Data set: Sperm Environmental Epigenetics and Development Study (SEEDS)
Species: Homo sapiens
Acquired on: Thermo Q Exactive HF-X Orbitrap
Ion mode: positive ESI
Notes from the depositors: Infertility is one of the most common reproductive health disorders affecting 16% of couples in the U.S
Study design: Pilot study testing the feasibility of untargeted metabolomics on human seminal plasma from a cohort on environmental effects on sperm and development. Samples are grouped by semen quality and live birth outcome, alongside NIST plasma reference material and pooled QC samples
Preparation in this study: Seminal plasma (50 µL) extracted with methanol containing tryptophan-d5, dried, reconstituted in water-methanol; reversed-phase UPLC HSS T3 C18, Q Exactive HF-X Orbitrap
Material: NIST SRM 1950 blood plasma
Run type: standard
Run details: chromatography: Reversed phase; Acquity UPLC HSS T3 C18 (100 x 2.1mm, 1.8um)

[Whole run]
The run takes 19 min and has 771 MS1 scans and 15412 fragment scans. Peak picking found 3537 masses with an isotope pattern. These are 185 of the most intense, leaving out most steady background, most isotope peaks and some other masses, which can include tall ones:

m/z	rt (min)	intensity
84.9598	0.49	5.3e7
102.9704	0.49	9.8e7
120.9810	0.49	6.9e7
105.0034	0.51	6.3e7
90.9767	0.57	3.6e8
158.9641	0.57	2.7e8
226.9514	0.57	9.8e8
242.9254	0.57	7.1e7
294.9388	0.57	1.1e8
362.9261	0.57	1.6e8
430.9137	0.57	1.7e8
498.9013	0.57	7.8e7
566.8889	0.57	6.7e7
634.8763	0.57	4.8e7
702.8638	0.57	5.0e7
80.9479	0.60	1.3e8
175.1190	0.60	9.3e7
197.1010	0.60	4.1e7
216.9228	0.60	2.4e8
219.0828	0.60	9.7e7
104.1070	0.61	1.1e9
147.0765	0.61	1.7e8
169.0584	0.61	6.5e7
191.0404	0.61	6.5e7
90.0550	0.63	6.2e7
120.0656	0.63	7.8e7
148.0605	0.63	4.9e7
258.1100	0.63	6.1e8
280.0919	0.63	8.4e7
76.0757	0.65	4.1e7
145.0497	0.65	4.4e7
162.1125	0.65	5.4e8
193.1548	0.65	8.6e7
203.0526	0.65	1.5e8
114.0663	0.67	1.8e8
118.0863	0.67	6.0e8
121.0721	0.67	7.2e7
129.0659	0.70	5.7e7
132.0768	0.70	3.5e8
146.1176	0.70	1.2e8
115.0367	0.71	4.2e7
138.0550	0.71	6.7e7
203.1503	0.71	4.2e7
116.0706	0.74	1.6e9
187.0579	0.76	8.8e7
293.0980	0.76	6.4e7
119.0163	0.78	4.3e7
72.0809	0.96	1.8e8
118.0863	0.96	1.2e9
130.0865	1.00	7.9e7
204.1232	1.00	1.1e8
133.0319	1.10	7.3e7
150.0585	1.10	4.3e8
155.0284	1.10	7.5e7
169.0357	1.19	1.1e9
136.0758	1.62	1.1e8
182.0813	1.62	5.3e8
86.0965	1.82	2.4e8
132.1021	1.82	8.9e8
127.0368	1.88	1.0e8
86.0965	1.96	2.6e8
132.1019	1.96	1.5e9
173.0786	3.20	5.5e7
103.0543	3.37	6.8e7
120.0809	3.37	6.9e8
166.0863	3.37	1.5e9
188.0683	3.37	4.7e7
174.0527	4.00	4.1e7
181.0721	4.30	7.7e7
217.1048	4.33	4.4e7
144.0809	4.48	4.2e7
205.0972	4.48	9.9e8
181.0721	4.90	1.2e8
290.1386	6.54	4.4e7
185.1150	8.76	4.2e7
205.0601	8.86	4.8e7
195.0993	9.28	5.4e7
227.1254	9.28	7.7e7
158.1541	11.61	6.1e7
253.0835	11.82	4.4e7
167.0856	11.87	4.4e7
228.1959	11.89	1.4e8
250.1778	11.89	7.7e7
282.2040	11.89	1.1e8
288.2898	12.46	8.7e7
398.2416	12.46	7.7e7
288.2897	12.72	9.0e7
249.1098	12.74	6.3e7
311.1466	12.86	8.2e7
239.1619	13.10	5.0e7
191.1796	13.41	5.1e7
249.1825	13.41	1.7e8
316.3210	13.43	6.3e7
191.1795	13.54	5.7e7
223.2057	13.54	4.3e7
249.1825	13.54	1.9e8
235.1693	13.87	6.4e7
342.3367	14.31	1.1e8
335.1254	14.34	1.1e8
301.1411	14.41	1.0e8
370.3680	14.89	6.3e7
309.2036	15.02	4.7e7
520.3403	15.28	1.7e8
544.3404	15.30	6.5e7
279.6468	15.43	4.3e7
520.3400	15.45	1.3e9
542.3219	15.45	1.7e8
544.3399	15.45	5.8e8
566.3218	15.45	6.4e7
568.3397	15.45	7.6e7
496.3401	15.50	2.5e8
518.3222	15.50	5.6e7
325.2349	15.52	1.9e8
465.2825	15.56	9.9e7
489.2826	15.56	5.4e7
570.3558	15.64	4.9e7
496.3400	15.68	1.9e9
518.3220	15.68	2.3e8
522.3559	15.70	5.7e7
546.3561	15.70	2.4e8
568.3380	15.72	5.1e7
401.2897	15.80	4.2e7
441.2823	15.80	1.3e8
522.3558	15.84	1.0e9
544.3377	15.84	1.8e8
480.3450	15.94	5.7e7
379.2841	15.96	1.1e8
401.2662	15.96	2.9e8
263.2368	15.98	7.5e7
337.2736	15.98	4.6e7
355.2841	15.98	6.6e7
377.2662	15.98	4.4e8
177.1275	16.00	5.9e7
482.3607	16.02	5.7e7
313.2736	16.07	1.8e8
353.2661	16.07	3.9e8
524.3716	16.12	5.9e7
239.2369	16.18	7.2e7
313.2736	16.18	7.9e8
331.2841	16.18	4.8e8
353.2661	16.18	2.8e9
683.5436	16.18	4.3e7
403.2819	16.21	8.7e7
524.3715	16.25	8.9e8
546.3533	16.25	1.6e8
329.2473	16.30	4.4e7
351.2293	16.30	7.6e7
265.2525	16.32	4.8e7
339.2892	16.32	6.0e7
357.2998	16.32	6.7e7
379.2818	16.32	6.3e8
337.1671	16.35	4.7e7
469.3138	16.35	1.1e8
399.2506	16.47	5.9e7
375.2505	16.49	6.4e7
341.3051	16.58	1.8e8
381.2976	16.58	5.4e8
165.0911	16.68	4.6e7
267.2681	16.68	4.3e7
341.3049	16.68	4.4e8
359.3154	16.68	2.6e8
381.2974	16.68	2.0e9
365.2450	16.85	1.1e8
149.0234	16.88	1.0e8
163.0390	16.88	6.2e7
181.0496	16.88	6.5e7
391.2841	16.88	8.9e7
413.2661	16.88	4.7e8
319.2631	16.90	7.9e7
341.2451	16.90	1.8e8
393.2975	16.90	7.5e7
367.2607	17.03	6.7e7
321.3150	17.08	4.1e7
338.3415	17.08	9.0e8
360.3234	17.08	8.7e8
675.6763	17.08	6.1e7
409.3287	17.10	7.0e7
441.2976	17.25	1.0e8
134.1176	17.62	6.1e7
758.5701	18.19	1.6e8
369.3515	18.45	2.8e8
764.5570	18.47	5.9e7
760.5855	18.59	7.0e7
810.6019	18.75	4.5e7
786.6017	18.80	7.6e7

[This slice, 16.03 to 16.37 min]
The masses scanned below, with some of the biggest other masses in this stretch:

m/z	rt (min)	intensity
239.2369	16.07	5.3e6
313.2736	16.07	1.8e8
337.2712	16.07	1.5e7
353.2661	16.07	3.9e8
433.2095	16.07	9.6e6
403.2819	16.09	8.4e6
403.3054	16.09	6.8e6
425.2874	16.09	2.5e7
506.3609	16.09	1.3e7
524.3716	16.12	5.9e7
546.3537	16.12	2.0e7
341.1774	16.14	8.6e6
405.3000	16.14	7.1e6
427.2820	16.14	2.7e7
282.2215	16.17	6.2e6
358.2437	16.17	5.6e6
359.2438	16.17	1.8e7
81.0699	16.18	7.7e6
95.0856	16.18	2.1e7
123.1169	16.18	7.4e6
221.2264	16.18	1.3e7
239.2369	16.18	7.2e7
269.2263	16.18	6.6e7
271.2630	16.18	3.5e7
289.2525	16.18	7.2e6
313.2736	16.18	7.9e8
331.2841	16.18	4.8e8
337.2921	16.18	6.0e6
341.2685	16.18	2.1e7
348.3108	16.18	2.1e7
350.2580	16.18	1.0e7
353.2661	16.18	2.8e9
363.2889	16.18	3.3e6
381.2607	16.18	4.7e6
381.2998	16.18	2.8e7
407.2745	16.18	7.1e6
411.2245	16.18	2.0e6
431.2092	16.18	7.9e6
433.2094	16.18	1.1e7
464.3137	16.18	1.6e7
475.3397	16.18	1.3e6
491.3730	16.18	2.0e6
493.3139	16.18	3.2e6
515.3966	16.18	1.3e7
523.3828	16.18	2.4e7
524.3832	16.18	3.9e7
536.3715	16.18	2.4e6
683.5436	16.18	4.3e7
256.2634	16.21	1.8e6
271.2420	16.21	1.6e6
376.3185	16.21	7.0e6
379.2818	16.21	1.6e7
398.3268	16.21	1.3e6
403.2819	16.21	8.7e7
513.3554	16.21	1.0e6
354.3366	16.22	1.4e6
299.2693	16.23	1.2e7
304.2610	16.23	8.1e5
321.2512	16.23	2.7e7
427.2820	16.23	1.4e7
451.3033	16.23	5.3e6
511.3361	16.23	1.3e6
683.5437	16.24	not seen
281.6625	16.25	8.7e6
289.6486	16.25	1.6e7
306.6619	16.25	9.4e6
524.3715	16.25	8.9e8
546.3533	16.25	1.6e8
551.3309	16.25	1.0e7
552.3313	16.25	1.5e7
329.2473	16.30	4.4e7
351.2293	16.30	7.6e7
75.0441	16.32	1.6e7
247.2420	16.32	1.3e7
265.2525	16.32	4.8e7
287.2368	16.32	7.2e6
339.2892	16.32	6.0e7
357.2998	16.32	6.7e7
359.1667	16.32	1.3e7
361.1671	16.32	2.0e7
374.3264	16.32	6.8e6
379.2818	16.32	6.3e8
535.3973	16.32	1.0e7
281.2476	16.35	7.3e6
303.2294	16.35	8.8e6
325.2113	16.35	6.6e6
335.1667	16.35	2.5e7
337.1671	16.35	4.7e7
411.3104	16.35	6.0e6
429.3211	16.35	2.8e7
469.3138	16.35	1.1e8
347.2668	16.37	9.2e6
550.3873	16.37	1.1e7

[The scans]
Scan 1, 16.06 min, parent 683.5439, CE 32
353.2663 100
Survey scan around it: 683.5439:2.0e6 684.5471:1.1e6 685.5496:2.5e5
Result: Tentative composition C38H76NaO8+. Estimated probability 0.81.
Assigned peaks: 353.2663 C19H38NaO4+

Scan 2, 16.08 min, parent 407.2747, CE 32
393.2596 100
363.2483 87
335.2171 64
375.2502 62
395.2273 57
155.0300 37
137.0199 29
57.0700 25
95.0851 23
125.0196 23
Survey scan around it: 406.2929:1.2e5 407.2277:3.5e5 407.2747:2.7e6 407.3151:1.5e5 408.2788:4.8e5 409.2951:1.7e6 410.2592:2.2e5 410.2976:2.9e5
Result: Fragments with one fitting formula: 95.0851 C7H11+, 57.0700 C4H9+. Tentative formulas, best first: C19H39N2O7+ 0.22.

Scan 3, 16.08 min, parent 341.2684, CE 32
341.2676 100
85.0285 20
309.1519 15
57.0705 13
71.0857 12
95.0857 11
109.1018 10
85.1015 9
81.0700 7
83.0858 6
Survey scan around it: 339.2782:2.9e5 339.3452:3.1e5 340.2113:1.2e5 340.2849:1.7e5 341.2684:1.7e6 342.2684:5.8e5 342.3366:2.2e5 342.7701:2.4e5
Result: Tentative composition C20H37O4+. This spectrum alone may not be enough to confirm it. Estimated probability 0.79.
Assigned peaks: 341.2676 precursor | 109.1018 C8H13+ | 95.0857 C7H11+ | 85.1015 C6H13+ | 85.0285 C4H5O2+ | 83.0858 C6H11+ | 81.0700 C6H9+ | 71.0857 C5H11+ | 57.0705 C4H9+

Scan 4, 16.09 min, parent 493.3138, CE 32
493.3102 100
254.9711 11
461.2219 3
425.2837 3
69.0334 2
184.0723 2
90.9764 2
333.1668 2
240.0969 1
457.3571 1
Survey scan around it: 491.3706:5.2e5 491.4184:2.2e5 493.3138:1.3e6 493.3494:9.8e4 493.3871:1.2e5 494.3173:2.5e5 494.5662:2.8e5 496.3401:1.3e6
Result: Fragments with one fitting formula: 69.0334 C4H5O+.

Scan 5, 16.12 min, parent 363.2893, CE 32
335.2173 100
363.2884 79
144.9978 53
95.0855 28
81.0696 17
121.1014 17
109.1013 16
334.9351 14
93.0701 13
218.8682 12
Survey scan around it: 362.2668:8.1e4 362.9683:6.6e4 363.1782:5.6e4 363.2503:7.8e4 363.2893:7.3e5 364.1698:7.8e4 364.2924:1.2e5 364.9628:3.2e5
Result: Composition C23H39O3+; not identified further. This scan alone may not settle the call.

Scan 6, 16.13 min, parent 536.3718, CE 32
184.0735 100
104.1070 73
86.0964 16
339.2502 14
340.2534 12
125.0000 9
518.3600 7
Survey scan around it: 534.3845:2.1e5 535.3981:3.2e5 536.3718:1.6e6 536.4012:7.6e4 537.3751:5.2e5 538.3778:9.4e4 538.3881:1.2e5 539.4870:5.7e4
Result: LPC 19:1, C27H54NO7P, [M+H]+; lysophosphatidylcholine by its class-specific fragments.
Assigned peaks: 518.3600 C27H53NO6P+ (H2O lost) | 184.0735 C5H15NO4P+ | 125.0000 C2H6O4P+ | 104.1070 C5H14NO+ | 86.0964 C5H12N+

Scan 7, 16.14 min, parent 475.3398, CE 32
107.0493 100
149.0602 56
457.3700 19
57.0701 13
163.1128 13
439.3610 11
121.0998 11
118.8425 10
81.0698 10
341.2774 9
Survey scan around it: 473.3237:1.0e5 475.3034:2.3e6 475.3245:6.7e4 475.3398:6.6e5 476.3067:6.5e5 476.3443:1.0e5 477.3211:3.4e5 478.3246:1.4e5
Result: Fragments with one fitting formula: 107.0493 C7H7O+, 81.0698 C6H9+, 57.0701 C4H9+. The spectrum may be mixed.

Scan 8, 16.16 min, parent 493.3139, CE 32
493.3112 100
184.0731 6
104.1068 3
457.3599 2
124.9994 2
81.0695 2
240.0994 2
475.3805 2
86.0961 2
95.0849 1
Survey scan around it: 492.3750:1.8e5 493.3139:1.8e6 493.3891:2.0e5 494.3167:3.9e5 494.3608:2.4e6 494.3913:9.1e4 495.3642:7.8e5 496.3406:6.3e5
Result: Fragments with one fitting formula: 104.1068 C5H14NO+, 86.0961 C5H12N+, 81.0695 C6H9+. Often a marker: 104.1068 (choline); isomers are possible.

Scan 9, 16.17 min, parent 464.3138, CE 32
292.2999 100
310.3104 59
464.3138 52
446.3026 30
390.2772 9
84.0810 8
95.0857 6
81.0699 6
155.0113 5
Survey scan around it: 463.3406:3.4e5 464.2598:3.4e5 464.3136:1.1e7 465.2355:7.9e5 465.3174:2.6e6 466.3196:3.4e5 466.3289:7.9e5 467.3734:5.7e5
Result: Likely formula C23H46NO6P ([M+H]+, ion C23H47NO6P+). Estimated probability 0.98. Likely class: Glycerophospholipids.
Structure candidates for C23H46NO6P [M+H]+, most likely first: CCCCCC=CCC=CCCCCCCCCNCCOP(=O)(O)OCC(O)CO (in silico): 13% | something else: 87%
Assigned peaks: 464.3138 precursor | 446.3026 C23H45NO5P+ (H2O lost) | 390.2772 C20H41NO4P+ (C3H6O2 lost) | 310.3104 C20H40NO+ | 292.2999 C20H38N+ | 155.0113 C3H8O5P+ | 95.0857 C7H11+ | 84.0810 C5H10N+ | 81.0699 C6H9+

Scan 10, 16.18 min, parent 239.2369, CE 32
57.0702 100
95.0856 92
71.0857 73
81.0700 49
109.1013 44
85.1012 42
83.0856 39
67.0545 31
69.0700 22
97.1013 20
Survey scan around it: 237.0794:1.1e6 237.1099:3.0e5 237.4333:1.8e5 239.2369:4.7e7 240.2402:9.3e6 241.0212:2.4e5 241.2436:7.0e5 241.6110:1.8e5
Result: Composition C16H31O+; not identified further. Estimated probability 1.00. Likely class: Fatty Acyls.
Assigned peaks: 109.1013 C8H13+ | 97.1013 C7H13+ | 95.0856 C7H11+ | 85.1012 C6H13+ | 83.0856 C6H11+ | 81.0700 C6H9+ | 71.0857 C5H11+ | 69.0700 C5H9+ | 67.0545 C5H7+ | 57.0702 C4H9+

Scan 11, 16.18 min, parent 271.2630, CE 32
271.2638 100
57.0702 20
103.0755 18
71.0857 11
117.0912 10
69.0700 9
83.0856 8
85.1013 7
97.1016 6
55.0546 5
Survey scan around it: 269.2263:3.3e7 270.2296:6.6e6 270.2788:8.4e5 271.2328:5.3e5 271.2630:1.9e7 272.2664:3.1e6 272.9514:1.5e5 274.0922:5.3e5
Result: Likely formula C17H34O2 ([M+H]+, ion C17H35O2+). Estimated probability 0.99. Likely class: Fatty Acyls.
Structure candidates for C17H34O2 [M+H]+, most likely first: Methyl hexadecanoate, CCCCCCCCCCCCCCCC(=O)OC: 38% | something else: 62%
Assigned peaks: 271.2638 precursor | 117.0912 C6H13O2+ | 103.0755 C5H11O2+ | 97.1016 C7H13+ | 85.1013 C6H13+ | 83.0856 C6H11+ | 71.0857 C5H11+ | 69.0700 C5H9+ | 57.0702 C4H9+ | 55.0546 C4H7+

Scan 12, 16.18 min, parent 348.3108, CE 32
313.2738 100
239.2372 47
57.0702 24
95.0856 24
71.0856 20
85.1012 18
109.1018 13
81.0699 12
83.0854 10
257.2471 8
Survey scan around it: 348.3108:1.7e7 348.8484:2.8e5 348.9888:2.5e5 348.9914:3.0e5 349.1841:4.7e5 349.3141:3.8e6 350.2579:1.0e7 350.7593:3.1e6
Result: C19H38O4, [M+NH4]+: MG 16:0 or an isomer (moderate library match). Belongs to monoacylglycerol.
Assigned peaks: 313.2738 C19H37O3+ (H2O + NH3 lost) | 257.2471 C16H33O2+ (C3H9NO2 lost) | 239.2372 C16H31O+ | 109.1018 C8H13+ | 95.0856 C7H11+ | 85.1012 C6H13+ | 83.0854 C6H11+ | 81.0699 C6H9+ | 71.0856 C5H11+

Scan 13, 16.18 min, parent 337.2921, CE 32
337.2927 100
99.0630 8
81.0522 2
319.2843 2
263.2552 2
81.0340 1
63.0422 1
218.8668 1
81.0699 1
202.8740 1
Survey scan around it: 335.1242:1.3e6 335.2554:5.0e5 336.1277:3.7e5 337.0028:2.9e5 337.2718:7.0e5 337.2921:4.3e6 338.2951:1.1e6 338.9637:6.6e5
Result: Fragments with one fitting formula: 81.0699 C6H9+, 81.0340 C5H5O+.

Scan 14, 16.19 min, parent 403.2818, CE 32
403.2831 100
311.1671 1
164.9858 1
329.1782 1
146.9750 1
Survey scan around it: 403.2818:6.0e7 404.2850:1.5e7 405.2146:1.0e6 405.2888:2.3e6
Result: Composition C23H40NaO4+; not identified further. Another ion of the same compound would help confirm this.

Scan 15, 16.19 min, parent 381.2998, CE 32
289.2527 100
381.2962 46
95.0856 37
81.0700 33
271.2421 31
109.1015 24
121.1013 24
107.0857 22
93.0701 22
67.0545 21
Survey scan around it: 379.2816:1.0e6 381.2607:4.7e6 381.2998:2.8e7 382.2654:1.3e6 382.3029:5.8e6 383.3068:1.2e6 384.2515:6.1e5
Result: Elutes with scan 14, and together they fit one molecule, C23H40O4, as [M+Na]+ there and [M+H]+ here. So this ion is probably C23H41O4+.
Assigned peaks: 381.2962 precursor | 289.2527 C20H33O+ (C3H8O3 lost) | 271.2421 C20H31+ | 121.1013 C9H13+ | 109.1015 C8H13+ | 107.0857 C8H11+ | 95.0856 C7H11+ | 93.0701 C7H9+ | 81.0700 C6H9+ | 67.0545 C5H7+

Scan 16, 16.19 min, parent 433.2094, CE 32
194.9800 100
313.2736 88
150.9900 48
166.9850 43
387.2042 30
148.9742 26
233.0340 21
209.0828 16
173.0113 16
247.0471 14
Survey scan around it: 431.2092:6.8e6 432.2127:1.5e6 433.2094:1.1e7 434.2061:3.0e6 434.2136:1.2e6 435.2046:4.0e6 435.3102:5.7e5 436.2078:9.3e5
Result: Losses from the precursor: CH2O2 to 387.2042.

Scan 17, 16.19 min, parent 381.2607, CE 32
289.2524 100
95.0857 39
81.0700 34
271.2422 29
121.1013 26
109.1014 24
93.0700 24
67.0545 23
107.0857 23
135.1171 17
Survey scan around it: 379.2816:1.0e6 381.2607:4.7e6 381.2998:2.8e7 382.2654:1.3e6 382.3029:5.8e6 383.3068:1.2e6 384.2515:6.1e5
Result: Fragments with one fitting formula: 135.1171 C10H15+, 121.1013 C9H13+, 109.1014 C8H13+, 107.0857 C8H11+, 95.0857 C7H11+, 93.0700 C7H9+, 81.0700 C6H9+, 67.0545 C5H7+. The spectrum may be mixed.

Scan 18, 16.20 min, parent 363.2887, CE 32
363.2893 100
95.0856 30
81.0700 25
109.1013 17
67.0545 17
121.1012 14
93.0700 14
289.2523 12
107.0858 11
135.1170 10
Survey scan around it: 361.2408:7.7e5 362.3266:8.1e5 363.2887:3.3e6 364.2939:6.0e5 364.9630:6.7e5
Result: Elutes with scan 15, and the two masses fit one molecule, C23H40O4, as [M+H]+ there and [M+H-H2O]+ here. That would make the ion C23H39O3+.
Assigned peaks: 363.2893 precursor | 289.2523 C20H33O+ (C3H6O2 lost) | 135.1170 C10H15+ | 121.1012 C9H13+ | 109.1013 C8H13+ | 107.0858 C8H11+ | 95.0856 C7H11+ | 93.0700 C7H9+ | 81.0700 C6H9+ | 67.0545 C5H7+

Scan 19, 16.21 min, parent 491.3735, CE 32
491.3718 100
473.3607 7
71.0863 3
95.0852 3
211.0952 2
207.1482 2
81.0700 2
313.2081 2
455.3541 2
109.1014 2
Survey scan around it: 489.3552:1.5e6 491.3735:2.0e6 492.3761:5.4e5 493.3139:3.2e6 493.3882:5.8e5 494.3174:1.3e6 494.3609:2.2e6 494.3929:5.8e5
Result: Composition C30H51O5+; not identified further.

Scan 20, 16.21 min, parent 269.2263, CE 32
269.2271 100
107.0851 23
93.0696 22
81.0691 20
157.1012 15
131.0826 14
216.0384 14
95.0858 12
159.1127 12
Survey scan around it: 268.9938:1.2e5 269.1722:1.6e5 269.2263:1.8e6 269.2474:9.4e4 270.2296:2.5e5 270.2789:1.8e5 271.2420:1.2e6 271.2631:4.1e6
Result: Tentative composition C20H29+. Estimated probability 0.74.
Assigned peaks: 269.2271 precursor | 157.1012 C12H13+ | 107.0851 C8H11+ | 95.0858 C7H11+ | 93.0696 C7H9+ | 81.0691 C6H9+

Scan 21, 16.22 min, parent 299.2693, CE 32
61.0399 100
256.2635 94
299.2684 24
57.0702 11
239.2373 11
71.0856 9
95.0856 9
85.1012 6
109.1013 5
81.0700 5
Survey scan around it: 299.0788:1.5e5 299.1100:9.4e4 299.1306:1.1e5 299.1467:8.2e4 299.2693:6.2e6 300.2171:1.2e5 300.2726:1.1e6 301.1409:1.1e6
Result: Likely formula C17H34N2O2 ([M+H]+, ion C17H35N2O2+). Estimated probability 0.91.
Structure candidates for C17H34N2O2 [M+H]+, most likely first: N-carbamoylhexadecanamide, CCCCCCCCCCCCCCCC(=O)NC(N)=O: 27% | something else: 73%
Assigned peaks: 299.2684 precursor | 256.2635 C16H34NO+ (HNCO lost) | 239.2373 C16H31O+ (CH4N2O lost) | 109.1013 C8H13+ | 95.0856 C7H11+ | 85.1012 C6H13+ | 81.0700 C6H9+ | 71.0856 C5H11+ | 57.0702 C4H9+

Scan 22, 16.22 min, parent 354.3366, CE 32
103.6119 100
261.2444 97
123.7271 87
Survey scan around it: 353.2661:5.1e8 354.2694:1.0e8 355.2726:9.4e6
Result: Tentative composition C22H44NO2+. Another ion of the same compound would help confirm this. The spectrum may be mixed.

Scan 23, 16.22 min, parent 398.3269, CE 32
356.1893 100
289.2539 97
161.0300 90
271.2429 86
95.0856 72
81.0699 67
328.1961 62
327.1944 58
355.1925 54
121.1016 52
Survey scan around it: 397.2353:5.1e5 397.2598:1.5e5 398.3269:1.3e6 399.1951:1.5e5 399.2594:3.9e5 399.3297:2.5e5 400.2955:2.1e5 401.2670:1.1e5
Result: Comes out with scan 15, and together they fit one molecule, C23H40O4, as [M+H]+ there and [M+NH4]+ here. That would make the ion C23H44NO4+.
Assigned peaks: 289.2539 C20H33O+ | 271.2429 C20H31+ | 121.1016 C9H13+ | 95.0856 C7H11+ | 81.0699 C6H9+

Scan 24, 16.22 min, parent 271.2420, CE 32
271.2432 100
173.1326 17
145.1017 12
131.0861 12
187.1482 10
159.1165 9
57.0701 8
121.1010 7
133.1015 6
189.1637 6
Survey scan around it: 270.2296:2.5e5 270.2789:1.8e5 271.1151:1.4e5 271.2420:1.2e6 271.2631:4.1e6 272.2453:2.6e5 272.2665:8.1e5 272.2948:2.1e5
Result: Appears at about the same time as scan 15, which has this ion among its fragments, so it may be a piece broken off in the ion source. Without that clue: Composition C20H31+; not identified further. Estimated probability 1.00.
Assigned peaks: 271.2432 precursor | 189.1637 C14H21+ (C6H10 lost) | 187.1482 C14H19+ (C6H12 lost) | 173.1326 C13H17+ (C7H14 lost) | 159.1165 C12H15+ | 145.1017 C11H13+ | 133.1015 C10H13+ | 131.0861 C10H11+ | 121.1010 C9H13+ | 57.0701 C4H9+

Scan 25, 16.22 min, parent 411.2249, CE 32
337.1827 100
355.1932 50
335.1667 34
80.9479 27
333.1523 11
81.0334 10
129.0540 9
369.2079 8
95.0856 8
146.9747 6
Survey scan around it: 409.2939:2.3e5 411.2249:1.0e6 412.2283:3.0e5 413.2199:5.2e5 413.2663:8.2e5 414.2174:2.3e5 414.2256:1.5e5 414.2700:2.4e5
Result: Fragments with one fitting formula: 95.0856 C7H11+, 81.0334 C5H5O+.

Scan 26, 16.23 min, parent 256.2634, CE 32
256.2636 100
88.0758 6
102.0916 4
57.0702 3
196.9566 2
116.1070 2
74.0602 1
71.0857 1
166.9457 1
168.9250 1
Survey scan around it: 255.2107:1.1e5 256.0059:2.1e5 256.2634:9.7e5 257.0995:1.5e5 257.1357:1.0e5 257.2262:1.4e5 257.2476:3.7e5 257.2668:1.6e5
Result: Elutes with scan 21, which has this ion among its fragments, so it may be a piece broken off in the ion source. From this scan alone: Likely Palmitamide, CCCCCCCCCCCCCCCC(N)=O or a close isomer (C16H33NO, [M+H]+). Estimated probability 0.84. Likely class: Fatty Acyls.
Assigned peaks: 256.2636 precursor | 116.1070 C6H14NO+ | 102.0916 C5H12NO+ | 88.0758 C4H10NO+ | 74.0602 C3H8NO+ | 71.0857 C5H11+ | 57.0702 C4H9+

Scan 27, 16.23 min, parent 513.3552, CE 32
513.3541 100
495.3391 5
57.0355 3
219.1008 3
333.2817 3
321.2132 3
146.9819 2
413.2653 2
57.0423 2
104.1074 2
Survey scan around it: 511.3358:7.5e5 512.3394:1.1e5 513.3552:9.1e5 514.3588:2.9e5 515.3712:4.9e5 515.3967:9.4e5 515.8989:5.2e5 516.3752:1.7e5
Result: Composition C30H50NaO5+; not identified further. Another ion of the same compound would help confirm this.

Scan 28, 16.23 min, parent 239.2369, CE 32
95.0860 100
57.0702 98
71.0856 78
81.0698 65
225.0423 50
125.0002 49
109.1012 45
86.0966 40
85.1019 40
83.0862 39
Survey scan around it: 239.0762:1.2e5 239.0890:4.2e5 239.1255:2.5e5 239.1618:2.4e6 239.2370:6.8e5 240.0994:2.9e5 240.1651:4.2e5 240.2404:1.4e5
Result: Fragments with one fitting formula: 109.1012 C8H13+, 95.0860 C7H11+, 83.0862 C6H11+, 81.0698 C6H9+, 71.0856 C5H11+, 57.0702 C4H9+. The spectrum may be mixed.

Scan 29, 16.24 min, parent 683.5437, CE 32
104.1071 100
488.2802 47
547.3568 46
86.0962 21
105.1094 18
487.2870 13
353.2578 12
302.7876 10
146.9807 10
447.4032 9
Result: Fragments with one fitting formula: 104.1071 C5H14NO+, 86.0962 C5H12N+. Often a marker: 104.1071 (choline), 86.0962 (leucine or isoleucine immonium); isomers are possible.

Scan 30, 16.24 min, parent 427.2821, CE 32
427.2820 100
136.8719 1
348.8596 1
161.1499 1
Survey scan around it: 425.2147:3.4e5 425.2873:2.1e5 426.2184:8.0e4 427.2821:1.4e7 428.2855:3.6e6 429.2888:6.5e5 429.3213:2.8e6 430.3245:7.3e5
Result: Composition C25H40NaO4+; not identified further. Another ion of the same compound would help confirm this.

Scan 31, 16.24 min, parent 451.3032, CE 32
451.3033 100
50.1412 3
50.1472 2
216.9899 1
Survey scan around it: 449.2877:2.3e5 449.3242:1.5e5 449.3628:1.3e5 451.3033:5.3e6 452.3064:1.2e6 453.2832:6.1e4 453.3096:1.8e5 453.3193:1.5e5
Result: Composition C24H44NaO6+; not identified further. Another ion of the same compound would help confirm this.

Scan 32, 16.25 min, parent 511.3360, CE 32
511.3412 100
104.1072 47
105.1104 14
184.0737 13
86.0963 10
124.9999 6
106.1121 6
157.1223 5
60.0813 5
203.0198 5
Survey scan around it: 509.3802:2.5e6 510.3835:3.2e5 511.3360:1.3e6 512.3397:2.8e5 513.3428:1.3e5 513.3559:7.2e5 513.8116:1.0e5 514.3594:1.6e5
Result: Fragments with one fitting formula: 157.1223 C9H17O2+, 104.1072 C5H14NO+, 86.0963 C5H12N+, 60.0813 C3H10N+. Often a marker: 104.1072 (choline); isomers are possible. Tentative formulas, best first: C25H48N2NaO7+ 0.15.

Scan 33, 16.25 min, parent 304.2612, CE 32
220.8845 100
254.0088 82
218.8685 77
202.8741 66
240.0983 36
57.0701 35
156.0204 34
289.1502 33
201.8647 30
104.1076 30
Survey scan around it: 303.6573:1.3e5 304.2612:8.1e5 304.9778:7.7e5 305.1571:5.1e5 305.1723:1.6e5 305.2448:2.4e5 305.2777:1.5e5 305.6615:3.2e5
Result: Composition C18H35NNaO+; not identified further. Another ion of the same compound would help confirm this. Some main peaks are unassigned, so the spectrum may be mixed. The spectrum may be mixed.

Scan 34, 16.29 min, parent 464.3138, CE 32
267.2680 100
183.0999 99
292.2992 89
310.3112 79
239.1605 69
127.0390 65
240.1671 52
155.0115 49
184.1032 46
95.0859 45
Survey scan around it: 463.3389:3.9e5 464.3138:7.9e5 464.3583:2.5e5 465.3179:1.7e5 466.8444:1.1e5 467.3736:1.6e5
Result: Composition C23H47NO6P+; not identified further. This scan alone may not settle the call. Estimated probability 0.91.
Assigned peaks: 310.3112 C20H40NO+ | 292.2992 C20H38N+ | 267.2680 C18H35O+ | 155.0115 C3H8O5P+ | 127.0390 C6H7O3+ | 95.0859 C7H11+

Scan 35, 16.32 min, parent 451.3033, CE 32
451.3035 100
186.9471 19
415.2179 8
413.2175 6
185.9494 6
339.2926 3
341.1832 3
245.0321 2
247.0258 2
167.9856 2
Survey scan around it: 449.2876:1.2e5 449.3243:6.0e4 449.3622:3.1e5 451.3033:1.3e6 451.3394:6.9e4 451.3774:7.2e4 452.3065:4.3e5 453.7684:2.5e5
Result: Composition C24H44NaO6+; not identified further. Another ion of the same compound would help confirm this.

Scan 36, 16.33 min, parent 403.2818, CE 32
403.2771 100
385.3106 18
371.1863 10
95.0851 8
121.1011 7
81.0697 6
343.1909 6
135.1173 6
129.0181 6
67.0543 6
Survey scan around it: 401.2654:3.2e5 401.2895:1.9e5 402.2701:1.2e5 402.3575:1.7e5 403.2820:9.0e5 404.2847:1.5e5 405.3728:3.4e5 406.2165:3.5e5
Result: Appears at about the same time as scan 15, and together they fit one molecule, C23H40O4, as [M+H]+ there and [M+Na]+ here. From this scan alone: Fragments with one fitting formula: 135.1173 C10H15+, 121.1011 C9H13+, 95.0851 C7H11+, 81.0697 C6H9+, 67.0543 C5H7+.

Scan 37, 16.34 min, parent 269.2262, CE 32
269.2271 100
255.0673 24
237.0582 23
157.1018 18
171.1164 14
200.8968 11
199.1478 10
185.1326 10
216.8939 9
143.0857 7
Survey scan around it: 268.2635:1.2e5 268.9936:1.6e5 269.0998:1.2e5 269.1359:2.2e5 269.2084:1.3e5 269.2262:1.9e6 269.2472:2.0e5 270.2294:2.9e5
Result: Composition C20H29+; not identified further. Another ion of the same compound would help confirm this. Estimated probability 0.97.
Assigned peaks: 269.2271 precursor | 199.1478 C15H19+ (C5H10 lost) | 185.1326 C14H17+ (C6H12 lost) | 171.1164 C13H15+ (C7H14 lost) | 157.1018 C12H13+ | 143.0857 C11H11+

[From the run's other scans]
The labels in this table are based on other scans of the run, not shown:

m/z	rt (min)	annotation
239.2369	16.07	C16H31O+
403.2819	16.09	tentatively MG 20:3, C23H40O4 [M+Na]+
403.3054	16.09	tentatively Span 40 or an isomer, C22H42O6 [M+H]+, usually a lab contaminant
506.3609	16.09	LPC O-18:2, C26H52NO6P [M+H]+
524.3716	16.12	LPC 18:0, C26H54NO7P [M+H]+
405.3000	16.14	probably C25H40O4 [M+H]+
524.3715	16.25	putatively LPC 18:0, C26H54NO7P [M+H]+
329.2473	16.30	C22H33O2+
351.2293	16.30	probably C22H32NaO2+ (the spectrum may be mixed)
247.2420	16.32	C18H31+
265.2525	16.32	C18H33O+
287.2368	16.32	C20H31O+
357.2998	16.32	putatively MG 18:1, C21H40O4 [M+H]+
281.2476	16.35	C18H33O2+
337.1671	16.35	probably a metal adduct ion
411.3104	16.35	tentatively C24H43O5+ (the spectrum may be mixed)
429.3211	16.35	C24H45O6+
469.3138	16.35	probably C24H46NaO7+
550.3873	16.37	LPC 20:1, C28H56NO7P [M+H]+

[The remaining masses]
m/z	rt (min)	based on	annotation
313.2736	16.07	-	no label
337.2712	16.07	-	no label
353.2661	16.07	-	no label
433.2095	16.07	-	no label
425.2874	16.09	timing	probably [M+Na]+ of the molecule that gives 403.3054 (tentatively Span 40 or an isomer), usually a lab contaminant
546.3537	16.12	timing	probably [M+Na]+ of the molecule that gives 524.3716 (LPC 18:0)
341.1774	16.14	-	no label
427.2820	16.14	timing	probably [M+Na]+ of the molecule that gives 405.3000 (C25H40O4)
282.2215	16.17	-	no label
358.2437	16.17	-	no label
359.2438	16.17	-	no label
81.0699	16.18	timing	probably an in-source fragment of the molecule that gives 348.3108 (tentatively MG 16:0 or an isomer)
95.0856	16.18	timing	probably an in-source fragment of the molecule that gives 348.3108 (tentatively MG 16:0 or an isomer)
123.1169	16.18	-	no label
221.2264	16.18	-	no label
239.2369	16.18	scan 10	C16H31O+
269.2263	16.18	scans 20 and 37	tentatively C20H29+
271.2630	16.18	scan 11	probably C17H34O2 [M+H]+
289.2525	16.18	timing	probably an in-source fragment of the molecule that gives 381.2998 (C23H40O4)
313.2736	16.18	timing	probably [M+H-H2O]+ of the molecule that gives 348.3108 (tentatively MG 16:0 or an isomer)
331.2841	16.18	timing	probably [M+H]+ of the molecule that gives 348.3108 (tentatively MG 16:0 or an isomer)
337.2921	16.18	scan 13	no label
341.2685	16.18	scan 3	tentatively C20H37O4+
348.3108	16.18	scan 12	tentatively MG 16:0 or an isomer, C19H38O4 [M+NH4]+
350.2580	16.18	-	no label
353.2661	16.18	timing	probably [M+Na]+ of the molecule that gives 348.3108 (tentatively MG 16:0 or an isomer)
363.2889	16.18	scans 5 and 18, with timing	probably [M+H-H2O]+ of the molecule that gives 381.2998 (C23H40O4)
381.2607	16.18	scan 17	no label
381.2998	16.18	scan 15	probably C23H40O4 [M+H]+
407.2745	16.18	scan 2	no label
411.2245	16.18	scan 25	no label
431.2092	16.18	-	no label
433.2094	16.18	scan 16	no label
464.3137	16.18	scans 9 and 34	probably C23H46NO6P [M+H]+
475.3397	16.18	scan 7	no label
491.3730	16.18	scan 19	probably C30H51O5+
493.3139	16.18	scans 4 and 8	no label
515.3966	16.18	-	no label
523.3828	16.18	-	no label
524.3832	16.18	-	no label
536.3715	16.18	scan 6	LPC 19:1, C27H54NO7P [M+H]+
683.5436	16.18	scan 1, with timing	probably [2M+Na]+ of the molecule that gives 348.3108 (tentatively MG 16:0 or an isomer)
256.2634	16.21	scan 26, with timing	likely Palmitamide or an isomer, C16H33NO [M+H]+, usually a lab contaminant, though it may just be an in-source fragment of the molecule that gives 299.2693 (C17H34N2O2)
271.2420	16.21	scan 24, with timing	C20H31+, probably an in-source fragment of the molecule that gives 381.2998 (C23H40O4)
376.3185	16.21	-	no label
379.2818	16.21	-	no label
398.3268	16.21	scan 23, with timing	probably [M+NH4]+ of the molecule that gives 381.2998 (C23H40O4)
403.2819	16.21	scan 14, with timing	probably [M+Na]+ of the molecule that gives 381.2998 (C23H40O4)
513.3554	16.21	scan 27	probably C30H50NaO5+
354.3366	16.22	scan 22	tentatively C22H44NO2+ (the spectrum may be mixed)
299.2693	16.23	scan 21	probably C17H34N2O2 [M+H]+
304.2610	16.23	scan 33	probably C18H35NNaO+ (the spectrum may be mixed)
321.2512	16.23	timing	probably [M+Na]+ of the molecule that gives 299.2693 (C17H34N2O2)
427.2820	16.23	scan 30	probably C25H40NaO4+
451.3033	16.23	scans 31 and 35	probably C24H44NaO6+
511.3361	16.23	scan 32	no label
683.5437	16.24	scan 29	no label
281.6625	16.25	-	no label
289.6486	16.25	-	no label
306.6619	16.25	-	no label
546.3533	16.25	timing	probably [M+Na]+ of the molecule that gives 524.3715 (putatively LPC 18:0)
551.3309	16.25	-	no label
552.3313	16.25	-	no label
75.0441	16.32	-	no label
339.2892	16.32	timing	probably [M+H-H2O]+ of the molecule that gives 357.2998 (putatively MG 18:1)
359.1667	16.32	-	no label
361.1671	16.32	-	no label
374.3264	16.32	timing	probably [M+NH4]+ of the molecule that gives 357.2998 (putatively MG 18:1)
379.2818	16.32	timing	probably [M+Na]+ of the molecule that gives 357.2998 (putatively MG 18:1)
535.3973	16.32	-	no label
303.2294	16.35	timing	probably [M+Na]+ of the molecule that gives 281.2476 (C18H32O2)
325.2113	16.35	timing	probably [M+2Na-H]+ of the molecule that gives 281.2476 (C18H32O2)
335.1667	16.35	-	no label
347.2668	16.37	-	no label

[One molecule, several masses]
- At 16.09 min, 2 masses probably come from one molecule, tentatively Span 40 or an isomer (C22H42O6), usually a lab contaminant: 403.3054 [M+H]+ and 425.2874 [M+Na]+.
- At 16.12 min, 2 masses probably come from one molecule, LPC 18:0 (C26H54NO7P): 524.3716 [M+H]+ and 546.3537 [M+Na]+.
- At 16.14 min, 2 masses probably come from one molecule, C25H40O4: 405.3000 [M+H]+ and 427.2820 [M+Na]+.
- At 16.18 min, 7 masses probably come from one molecule, tentatively MG 16:0 or an isomer (C19H38O4): 348.3108 [M+NH4]+, 331.2841 [M+H]+, 353.2661 [M+Na]+, 313.2736 [M+H-H2O]+, 683.5436 [2M+Na]+, 81.0699 fragment and 95.0856 fragment.
- At 16.18 min, 6 masses probably come from one molecule, C23H40O4: 381.2998 [M+H]+, 403.2819 [M+Na]+, 398.3268 [M+NH4]+, 363.2889 [M+H-H2O]+, 271.2420 fragment and 289.2525 fragment.
- At 16.23 min, 2 masses probably come from one molecule, C17H34N2O2: 299.2693 [M+H]+ and 321.2512 [M+Na]+.
- At 16.25 min, 2 masses probably come from one molecule, putatively LPC 18:0 (C26H54NO7P): 524.3715 [M+H]+ and 546.3533 [M+Na]+.
- At 16.32 min, 4 masses probably come from one molecule, putatively MG 18:1 (C21H40O4): 357.2998 [M+H]+, 379.2818 [M+Na]+, 374.3264 [M+NH4]+ and 339.2892 [M+H-H2O]+.
- At 16.35 min, 3 masses probably come from one molecule, C18H32O2: 281.2476 [M+H]+, 303.2294 [M+Na]+ and 325.2113 [M+2Na-H]+.